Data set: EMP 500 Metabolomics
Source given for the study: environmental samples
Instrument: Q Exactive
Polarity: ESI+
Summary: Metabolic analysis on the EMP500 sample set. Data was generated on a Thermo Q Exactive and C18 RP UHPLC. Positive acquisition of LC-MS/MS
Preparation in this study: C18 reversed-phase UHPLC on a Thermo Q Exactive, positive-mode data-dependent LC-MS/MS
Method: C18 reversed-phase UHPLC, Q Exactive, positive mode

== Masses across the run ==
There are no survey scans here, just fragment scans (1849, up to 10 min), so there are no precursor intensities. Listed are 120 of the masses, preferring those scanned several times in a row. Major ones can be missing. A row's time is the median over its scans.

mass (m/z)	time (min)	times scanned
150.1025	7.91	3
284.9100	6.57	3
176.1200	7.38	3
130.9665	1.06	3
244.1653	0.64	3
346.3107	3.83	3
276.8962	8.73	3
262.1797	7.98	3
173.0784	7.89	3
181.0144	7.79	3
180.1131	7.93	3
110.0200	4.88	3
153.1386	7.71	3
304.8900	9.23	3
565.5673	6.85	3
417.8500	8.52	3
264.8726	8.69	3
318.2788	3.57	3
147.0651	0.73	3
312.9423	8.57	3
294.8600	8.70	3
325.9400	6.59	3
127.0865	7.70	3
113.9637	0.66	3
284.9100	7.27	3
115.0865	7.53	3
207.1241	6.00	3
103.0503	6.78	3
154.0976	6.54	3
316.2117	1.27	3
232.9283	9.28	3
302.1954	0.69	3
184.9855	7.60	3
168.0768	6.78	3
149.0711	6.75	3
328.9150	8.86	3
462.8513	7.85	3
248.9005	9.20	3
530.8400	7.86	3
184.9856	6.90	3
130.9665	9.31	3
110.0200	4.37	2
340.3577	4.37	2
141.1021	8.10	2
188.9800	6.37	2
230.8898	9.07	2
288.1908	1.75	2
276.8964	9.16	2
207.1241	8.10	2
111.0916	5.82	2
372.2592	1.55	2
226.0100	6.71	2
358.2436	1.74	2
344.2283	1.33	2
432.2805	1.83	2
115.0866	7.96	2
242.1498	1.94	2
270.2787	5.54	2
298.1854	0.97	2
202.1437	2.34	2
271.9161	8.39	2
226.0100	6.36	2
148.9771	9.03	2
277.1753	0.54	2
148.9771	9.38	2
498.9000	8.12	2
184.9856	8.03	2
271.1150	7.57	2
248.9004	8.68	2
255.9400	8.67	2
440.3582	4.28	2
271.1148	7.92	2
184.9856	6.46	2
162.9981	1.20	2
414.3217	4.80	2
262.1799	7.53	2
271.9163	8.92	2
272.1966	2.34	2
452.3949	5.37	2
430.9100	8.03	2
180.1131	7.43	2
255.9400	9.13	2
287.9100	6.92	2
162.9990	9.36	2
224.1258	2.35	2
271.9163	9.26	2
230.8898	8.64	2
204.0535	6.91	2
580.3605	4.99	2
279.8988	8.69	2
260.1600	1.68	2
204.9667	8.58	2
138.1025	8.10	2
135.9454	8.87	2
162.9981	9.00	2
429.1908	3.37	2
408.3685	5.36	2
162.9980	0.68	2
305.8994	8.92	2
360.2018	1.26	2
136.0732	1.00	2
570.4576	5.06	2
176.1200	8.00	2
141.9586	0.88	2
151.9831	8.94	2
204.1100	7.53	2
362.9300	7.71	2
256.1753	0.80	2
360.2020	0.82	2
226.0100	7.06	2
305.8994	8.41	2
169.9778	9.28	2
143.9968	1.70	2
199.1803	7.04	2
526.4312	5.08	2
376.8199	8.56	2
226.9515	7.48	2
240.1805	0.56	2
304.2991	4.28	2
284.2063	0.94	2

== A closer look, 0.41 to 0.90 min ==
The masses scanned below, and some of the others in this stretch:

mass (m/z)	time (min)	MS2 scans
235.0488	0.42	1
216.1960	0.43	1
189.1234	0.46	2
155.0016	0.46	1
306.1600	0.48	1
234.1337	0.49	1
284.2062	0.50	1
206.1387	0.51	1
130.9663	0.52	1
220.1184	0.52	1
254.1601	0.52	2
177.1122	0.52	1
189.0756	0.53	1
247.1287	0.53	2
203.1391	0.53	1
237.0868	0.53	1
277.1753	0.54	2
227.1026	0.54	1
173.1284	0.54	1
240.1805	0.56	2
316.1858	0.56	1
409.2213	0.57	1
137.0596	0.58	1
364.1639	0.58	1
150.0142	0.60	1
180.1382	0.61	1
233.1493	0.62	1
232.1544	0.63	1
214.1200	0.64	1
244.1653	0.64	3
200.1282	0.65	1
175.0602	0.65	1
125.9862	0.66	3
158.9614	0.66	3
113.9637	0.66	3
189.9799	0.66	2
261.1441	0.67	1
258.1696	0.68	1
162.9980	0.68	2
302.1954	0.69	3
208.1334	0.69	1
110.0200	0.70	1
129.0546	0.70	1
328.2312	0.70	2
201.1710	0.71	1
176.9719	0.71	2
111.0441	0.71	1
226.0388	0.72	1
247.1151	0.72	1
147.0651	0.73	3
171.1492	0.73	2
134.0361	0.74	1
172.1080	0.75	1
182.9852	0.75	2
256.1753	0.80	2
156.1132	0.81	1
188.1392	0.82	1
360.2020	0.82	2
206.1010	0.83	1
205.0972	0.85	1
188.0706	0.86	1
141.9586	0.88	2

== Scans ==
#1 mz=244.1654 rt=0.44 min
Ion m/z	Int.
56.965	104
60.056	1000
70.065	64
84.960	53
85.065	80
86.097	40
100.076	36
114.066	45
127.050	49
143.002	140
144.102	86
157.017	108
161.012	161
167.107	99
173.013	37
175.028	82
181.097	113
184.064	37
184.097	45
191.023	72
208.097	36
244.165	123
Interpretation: Tentative composition C11H22N3O3+. (p = 0.59).
Annotated peaks:
  70.065 = C4H8N+
  85.065 = C5H9O+
  114.066 = C4H8N3O+
  127.050 = C5H7N2O2+
  144.102 = C7H14NO2+
  167.107 = C10H15O2+ (CH7N3O lost)
  181.097 = C9H13N2O2+
  184.097 = C9H14NO3+ (C2H8N2 lost)
  244.165 = C11H22N3O3+ precursor

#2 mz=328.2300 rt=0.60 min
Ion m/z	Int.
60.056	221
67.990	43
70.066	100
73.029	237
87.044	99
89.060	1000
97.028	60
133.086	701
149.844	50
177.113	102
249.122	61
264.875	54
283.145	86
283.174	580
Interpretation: By mass alone: 97.028 C5H5O2+, 89.060 C4H9O2+, 87.044 C4H7O2+, 73.029 C3H5O2+, 70.066 C4H8N+. No confident formula. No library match.

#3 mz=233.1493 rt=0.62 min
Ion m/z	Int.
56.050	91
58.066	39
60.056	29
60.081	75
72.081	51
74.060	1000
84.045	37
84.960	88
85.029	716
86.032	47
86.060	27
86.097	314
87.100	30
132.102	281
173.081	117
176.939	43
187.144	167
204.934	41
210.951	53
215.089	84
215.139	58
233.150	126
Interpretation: Ion C10H21N2O4+, likely [M+H]+ of C10H20N2O4; structure open. (p = 0.99). Class: Carboxylic acids and derivatives.
Annotated peaks:
  56.050 = C3H6N+
  60.081 = C3H10N+
  72.081 = C4H10N+
  74.060 = C3H8NO+
  85.029 = C4H5O2+
  86.097 = C5H12N+
  132.102 = C6H14NO2+
  173.081 = C8H13O4+ (C2H8N2 lost)
  187.144 = C9H19N2O2+ (CH2O2 lost)
  215.139 = C10H19N2O3+ (H2O lost)
  233.150 = C10H21N2O4+ precursor

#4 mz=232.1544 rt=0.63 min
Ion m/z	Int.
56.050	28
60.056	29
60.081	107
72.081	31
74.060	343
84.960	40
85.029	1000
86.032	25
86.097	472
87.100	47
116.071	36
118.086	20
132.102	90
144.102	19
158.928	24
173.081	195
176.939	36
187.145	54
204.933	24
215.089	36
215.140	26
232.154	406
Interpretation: CAR 4:0, C11H21NO4, [M+H]+; acylcarnitine by its class-specific fragments. Branching and the place of the chain on the backbone are not determined.
Annotated peaks:
  60.081 = C3H10N+
  74.060 = C3H8NO+
  85.029 = C4H5O2+
  86.097 = C5H12N+
  132.102 = C6H14NO2+
  173.081 = C8H13O4+ (C3H9N lost)
  232.154 = C11H22NO4+ precursor

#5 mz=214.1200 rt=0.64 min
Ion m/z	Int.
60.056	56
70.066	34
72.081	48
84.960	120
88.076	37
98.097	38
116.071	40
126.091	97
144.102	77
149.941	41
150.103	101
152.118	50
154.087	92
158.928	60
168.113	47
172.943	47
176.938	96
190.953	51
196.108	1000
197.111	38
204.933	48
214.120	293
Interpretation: The ion is C12H17NNaO+. Another ion of the same compound would help confirm this.

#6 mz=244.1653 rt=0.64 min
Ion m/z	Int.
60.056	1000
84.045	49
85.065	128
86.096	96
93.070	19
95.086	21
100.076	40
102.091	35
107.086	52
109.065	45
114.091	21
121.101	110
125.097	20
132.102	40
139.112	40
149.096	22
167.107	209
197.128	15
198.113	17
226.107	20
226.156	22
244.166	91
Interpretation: Tentative composition C11H22N3O3+. (p = 0.66).
Annotated peaks:
  84.045 = C4H6NO+
  85.065 = C5H9O+
  86.096 = C5H12N+
  107.086 = C8H11+
  109.065 = C7H9O+
  121.101 = C9H13+
  132.102 = C6H14NO2+
  167.107 = C10H15O2+ (CH7N3O lost)
  244.166 = C11H22N3O3+ precursor

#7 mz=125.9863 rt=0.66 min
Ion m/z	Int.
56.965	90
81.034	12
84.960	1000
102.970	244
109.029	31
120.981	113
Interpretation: Reads as calcium adduct ion (CaC3H4NO2+). (p = 0.65)

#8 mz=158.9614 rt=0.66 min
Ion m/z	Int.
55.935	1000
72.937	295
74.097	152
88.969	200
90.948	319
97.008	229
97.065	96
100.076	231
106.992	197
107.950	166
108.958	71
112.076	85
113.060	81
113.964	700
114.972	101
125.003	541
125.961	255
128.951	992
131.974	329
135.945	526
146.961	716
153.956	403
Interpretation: Likely salt cluster ion. (p = 0.80)

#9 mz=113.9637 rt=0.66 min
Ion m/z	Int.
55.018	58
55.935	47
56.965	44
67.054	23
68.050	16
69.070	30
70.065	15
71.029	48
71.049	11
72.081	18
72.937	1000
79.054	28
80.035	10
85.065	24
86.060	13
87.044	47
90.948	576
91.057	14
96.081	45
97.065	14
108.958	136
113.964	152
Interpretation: Reads as iron adduct ion (FeC2H4NO+). (p = 0.97)

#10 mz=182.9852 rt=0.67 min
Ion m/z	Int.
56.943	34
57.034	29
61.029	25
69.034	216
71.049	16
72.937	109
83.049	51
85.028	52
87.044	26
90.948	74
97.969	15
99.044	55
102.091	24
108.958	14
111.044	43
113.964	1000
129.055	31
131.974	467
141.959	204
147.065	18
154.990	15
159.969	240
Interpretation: Likely inorganic or metal-containing ion. (p = 0.80)

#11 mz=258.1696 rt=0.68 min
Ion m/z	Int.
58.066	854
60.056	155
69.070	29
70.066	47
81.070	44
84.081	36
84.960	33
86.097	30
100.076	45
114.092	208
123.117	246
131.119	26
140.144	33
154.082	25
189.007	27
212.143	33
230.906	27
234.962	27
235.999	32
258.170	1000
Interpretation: Ion C13H24NO4+, likely [M+H]+ of C13H23NO4; structure open. (p = 0.95).
Annotated peaks:
  58.066 = C3H8N+
  70.066 = C4H8N+
  81.070 = C6H9+
  84.081 = C5H10N+
  100.076 = C5H10NO+
  114.092 = C6H12NO+
  123.117 = C9H15+
  258.170 = C13H24NO4+ precursor
Structure candidates for C13H23NO4 [M+H]+, most likely first:
  4-oxo-4-(2,2,6,6-tetramethylpiperidin-4-yl)oxybutanoic acid, CC1(C)CC(OC(=O)CCC(=O)O)CC(C)(C)N1, p=0.39
  COC(=O)CC(=O)OC1CC(C)(C)NC(C)(C)C1, p=0.07
  none of these, p=0.54

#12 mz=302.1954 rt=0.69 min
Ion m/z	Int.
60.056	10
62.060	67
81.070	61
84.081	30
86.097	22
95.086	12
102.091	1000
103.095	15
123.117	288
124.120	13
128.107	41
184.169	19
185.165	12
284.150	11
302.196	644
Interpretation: Tentatively CC1(C)CC(OC(=O)CCC(=O)O)CC(C)(C)N1CCO (C15H27NO5, [M+H]+). (p = 0.66).
Annotated peaks:
  62.060 = C2H8NO+
  81.070 = C6H9+
  102.091 = C5H12NO+
  123.117 = C9H15+
  128.107 = C7H14NO+
  302.196 = C15H28NO5+ precursor
Structure candidates for C15H27NO5 [M+H]+, most likely first:
  CC1(C)CC(OC(=O)CCC(=O)O)CC(C)(C)N1CCO, p=0.66
  CC1(C)CC(O)CC(C)(C)N1CCOC(=O)CCC(=O)O, p=0.05
  CCON1C(C)(C)CC(OC(=O)CCC(=O)O)CC1(C)C, p=0.04
  CC(O)N1C(C)(C)CC(OC(=O)CCC(=O)O)CC1(C)C, p=0.03
  none of these, p=0.22

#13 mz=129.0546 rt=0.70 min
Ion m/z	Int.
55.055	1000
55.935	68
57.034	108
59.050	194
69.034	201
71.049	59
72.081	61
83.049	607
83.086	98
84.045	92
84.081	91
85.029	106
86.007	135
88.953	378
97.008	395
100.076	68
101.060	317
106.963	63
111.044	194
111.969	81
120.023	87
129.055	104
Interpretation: The ion is C6H9O3+. (p = 0.99).
Annotated peaks:
  55.055 = C4H7+ (C2H2O3 lost)
  57.034 = C3H5O+ (C3H4O2 lost)
  59.050 = C3H7O+ (C3H2O2 lost)
  69.034 = C4H5O+ (C2H4O2 lost)
  71.049 = C4H7O+ (C2H2O2 lost)
  83.049 = C5H7O+ (CH2O2 lost)
  85.029 = C4H5O2+ (C2H4O lost)
  101.060 = C5H9O2+ (CO lost)
  111.044 = C6H7O2+ (H2O lost)
  129.055 = C6H9O3+ precursor

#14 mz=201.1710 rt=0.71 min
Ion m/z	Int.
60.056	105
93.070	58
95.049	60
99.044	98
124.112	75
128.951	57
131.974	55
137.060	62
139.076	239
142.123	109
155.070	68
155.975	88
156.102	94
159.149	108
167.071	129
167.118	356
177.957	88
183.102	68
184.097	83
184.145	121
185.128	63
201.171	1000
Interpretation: Tentative composition C9H21N4O+. This spectrum alone may not be enough to confirm it.

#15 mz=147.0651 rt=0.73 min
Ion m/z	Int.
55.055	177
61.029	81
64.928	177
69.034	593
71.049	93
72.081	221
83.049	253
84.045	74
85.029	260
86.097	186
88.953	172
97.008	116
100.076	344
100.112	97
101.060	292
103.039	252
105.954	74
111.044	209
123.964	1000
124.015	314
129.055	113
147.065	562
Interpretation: Mass differences fit H2O to 129.055, 2 H2O to 111.044, CH2O2 to 101.060, CH2O2 + H2O to 83.049. By mass alone: 103.039 C4H7O3+, 101.060 C5H9O2+, 85.029 C4H5O2+, 84.045 C4H6NO+, 83.049 C5H7O+, 71.049 C4H7O+, 69.034 C4H5O+, 61.029 C2H5O2+, 55.055 C4H7+. No confident formula. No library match.

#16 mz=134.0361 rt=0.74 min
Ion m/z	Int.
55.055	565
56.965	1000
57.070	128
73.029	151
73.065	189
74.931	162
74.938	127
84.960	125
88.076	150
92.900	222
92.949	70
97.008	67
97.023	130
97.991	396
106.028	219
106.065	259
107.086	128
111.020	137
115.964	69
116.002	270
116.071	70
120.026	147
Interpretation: By mass alone: 73.065 C4H9O+, 73.029 C3H5O2+, 57.070 C4H9+, 55.055 C4H7+. No confident formula. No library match.

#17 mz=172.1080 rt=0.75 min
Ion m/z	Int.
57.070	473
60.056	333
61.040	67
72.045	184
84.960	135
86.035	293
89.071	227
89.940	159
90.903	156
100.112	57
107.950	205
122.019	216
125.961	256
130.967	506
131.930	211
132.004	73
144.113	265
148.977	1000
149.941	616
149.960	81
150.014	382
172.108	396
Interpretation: Mass differences fit CO to 144.113. By mass alone: 144.113 C6H14N3O+, 100.112 C6H14N+, 89.071 C3H9N2O+, 72.045 C3H6NO+, 57.070 C4H9+. No confident formula. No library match.

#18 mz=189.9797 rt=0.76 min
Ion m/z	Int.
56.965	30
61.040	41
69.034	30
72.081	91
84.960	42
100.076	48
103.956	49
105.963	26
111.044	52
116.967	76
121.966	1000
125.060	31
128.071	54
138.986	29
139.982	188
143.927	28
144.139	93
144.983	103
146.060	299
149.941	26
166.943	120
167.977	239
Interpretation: Likely inorganic or metal-containing ion. This scan alone may not settle the call. (p = 0.78)

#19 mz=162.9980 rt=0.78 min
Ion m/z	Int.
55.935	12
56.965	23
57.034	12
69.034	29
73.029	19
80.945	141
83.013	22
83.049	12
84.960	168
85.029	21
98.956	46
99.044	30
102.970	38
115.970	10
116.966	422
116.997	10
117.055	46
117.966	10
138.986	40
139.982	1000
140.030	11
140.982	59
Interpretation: Likely inorganic or metal-containing ion. This scan alone may not settle the call. (p = 0.78)

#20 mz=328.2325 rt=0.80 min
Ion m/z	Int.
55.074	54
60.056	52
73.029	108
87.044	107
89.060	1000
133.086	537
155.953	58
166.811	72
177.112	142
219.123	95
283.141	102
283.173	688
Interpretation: Tentatively CCOCCOCCOCCOCCOCCOCCO (C14H30O7, [M+NH4]+). (p = 0.61). Class: Organooxygen compounds.
Annotated peaks:
  73.029 = C3H5O2+
  87.044 = C4H7O2+
  89.060 = C4H9O2+
  133.086 = C6H13O3+
  177.112 = C8H17O4+
Structure candidates for C14H30O7 [M+NH4]+, most likely first:
  CCOCCOCCOCCOCCOCCOCCO, p=0.61
  none of these, p=0.39

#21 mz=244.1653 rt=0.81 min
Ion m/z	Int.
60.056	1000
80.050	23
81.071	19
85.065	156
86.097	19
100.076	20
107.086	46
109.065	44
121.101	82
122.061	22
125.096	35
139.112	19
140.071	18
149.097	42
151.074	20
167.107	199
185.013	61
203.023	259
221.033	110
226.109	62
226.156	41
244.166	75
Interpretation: Tentative composition C11H22N3O3+. (p = 0.66).
Annotated peaks:
  85.065 = C5H9O+
  107.086 = C8H11+
  109.065 = C7H9O+
  121.101 = C9H13+
  149.097 = C10H13O+
  167.107 = C10H15O2+ (CH7N3O lost)
  226.156 = C11H20N3O2+ (H2O lost)
  244.166 = C11H22N3O3+ precursor

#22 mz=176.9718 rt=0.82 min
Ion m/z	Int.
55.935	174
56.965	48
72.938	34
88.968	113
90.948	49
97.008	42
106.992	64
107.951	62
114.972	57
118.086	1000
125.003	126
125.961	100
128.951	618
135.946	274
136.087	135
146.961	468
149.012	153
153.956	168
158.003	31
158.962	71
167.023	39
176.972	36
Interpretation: Reads as iron adduct ion (FeC3H7NO4+). (p = 0.87)

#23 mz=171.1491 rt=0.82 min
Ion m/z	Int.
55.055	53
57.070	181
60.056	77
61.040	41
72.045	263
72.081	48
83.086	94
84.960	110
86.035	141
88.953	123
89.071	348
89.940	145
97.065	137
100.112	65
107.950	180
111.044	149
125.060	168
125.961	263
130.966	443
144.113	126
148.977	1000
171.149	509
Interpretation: Tentative composition C9H19N2O+. Much of the strong signal is not assigned to this ion.

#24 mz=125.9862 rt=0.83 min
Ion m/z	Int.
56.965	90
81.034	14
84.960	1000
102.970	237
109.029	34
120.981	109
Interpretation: Reads as calcium adduct ion (CaC3H4NO2+). (p = 0.65)

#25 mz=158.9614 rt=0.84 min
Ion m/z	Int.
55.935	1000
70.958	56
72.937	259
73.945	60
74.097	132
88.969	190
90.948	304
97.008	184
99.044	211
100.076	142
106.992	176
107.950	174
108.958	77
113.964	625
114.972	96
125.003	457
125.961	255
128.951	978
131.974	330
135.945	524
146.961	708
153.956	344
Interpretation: Likely salt cluster ion. (p = 0.80)

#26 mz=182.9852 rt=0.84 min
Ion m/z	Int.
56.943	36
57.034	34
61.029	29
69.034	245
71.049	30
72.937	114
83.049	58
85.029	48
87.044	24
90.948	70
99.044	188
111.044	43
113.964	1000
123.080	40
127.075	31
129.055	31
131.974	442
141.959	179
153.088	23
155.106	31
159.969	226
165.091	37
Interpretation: Likely inorganic or metal-containing ion. (p = 0.80)

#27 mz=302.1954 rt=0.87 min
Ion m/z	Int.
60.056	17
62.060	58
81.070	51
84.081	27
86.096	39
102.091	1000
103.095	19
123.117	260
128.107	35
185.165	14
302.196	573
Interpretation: Tentatively CC1(C)CC(OC(=O)CCC(=O)O)CC(C)(C)N1CCO (C15H27NO5, [M+H]+). (p = 0.65).
Annotated peaks:
  62.060 = C2H8NO+
  81.070 = C6H9+
  102.091 = C5H12NO+
  123.117 = C9H15+
  302.196 = C15H28NO5+ precursor
Structure candidates for C15H27NO5 [M+H]+, most likely first:
  CC1(C)CC(OC(=O)CCC(=O)O)CC(C)(C)N1CCO, p=0.65
  CC1(C)CC(O)CC(C)(C)N1CCOC(=O)CCC(=O)O, p=0.05
  CCON1C(C)(C)CC(OC(=O)CCC(=O)O)CC1(C)C, p=0.04
  CC(O)N1C(C)(C)CC(OC(=O)CCC(=O)O)CC1(C)C, p=0.03
  none of these, p=0.23

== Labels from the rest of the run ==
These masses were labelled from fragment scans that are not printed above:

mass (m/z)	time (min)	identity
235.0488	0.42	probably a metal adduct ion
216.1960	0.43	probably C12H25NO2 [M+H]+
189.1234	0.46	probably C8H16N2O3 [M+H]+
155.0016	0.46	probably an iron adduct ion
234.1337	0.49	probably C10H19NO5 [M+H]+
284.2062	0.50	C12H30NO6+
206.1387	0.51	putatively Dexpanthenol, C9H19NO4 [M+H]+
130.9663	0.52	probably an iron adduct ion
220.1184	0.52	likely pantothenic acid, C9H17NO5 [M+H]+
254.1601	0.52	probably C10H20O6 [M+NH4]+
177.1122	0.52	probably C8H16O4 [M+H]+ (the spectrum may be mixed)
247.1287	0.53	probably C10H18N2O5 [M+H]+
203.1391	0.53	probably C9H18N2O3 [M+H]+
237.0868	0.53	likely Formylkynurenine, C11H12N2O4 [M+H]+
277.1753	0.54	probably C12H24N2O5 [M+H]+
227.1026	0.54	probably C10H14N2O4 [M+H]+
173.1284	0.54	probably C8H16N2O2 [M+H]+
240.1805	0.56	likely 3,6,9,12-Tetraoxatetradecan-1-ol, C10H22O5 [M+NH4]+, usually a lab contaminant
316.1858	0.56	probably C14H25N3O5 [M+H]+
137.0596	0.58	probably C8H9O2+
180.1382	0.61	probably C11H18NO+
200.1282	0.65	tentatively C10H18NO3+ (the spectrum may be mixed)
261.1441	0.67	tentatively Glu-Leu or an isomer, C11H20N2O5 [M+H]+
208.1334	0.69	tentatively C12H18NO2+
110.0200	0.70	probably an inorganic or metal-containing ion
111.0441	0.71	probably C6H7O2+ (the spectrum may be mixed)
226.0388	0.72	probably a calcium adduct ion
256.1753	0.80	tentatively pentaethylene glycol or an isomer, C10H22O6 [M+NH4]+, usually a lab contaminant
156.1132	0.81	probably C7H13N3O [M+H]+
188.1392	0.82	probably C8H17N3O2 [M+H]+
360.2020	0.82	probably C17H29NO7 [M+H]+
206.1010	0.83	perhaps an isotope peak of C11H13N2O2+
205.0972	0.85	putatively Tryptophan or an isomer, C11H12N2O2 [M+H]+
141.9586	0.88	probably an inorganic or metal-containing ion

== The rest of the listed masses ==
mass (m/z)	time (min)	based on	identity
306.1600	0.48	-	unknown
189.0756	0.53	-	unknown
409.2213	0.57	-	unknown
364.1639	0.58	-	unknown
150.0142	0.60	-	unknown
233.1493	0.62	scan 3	probably C10H20N2O4 [M+H]+
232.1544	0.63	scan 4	CAR 4:0, C11H21NO4 [M+H]+
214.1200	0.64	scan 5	probably C12H17NNaO+
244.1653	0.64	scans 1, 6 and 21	tentatively C11H22N3O3+
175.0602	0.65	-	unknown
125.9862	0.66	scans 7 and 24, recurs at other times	probably a calcium adduct ion (perhaps background, or a peak's tail)
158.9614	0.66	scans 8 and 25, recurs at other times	probably a salt cluster ion (perhaps background, or a peak's tail)
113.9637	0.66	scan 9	probably an iron adduct ion
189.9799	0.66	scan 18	probably an inorganic or metal-containing ion
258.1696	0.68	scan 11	probably C13H23NO4 [M+H]+
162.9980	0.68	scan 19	probably an inorganic or metal-containing ion
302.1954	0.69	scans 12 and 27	tentatively CC1(C)CC(OC(=O)CCC(=O)O)CC(C)(C)N1CCO, C15H27NO5 [M+H]+, usually a lab contaminant
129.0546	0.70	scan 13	C6H9O3+
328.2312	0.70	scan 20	tentatively CCOCCOCCOCCOCCOCCOCCO, C14H30O7 [M+NH4]+, usually a lab contaminant
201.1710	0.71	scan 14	tentatively C9H21N4O+
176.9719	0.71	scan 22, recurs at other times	probably an iron adduct ion (perhaps background, or a peak's tail)
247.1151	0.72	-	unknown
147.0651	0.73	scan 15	unknown
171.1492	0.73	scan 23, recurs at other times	tentatively C9H19N2O+ (the spectrum may be mixed) (perhaps background, or a peak's tail)
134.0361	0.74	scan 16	unknown
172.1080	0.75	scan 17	unknown
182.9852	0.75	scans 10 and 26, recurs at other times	probably an inorganic or metal-containing ion (perhaps background, or a peak's tail)
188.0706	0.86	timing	probably [M+H-NH3]+ of the molecule that gives 205.0972 (putatively Tryptophan or an isomer)

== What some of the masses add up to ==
- At 0.85 min, 2 masses probably come from one molecule, putatively Tryptophan or an isomer (C11H12N2O2): 205.0972 [M+H]+ and 188.0706 [M+H-NH3]+.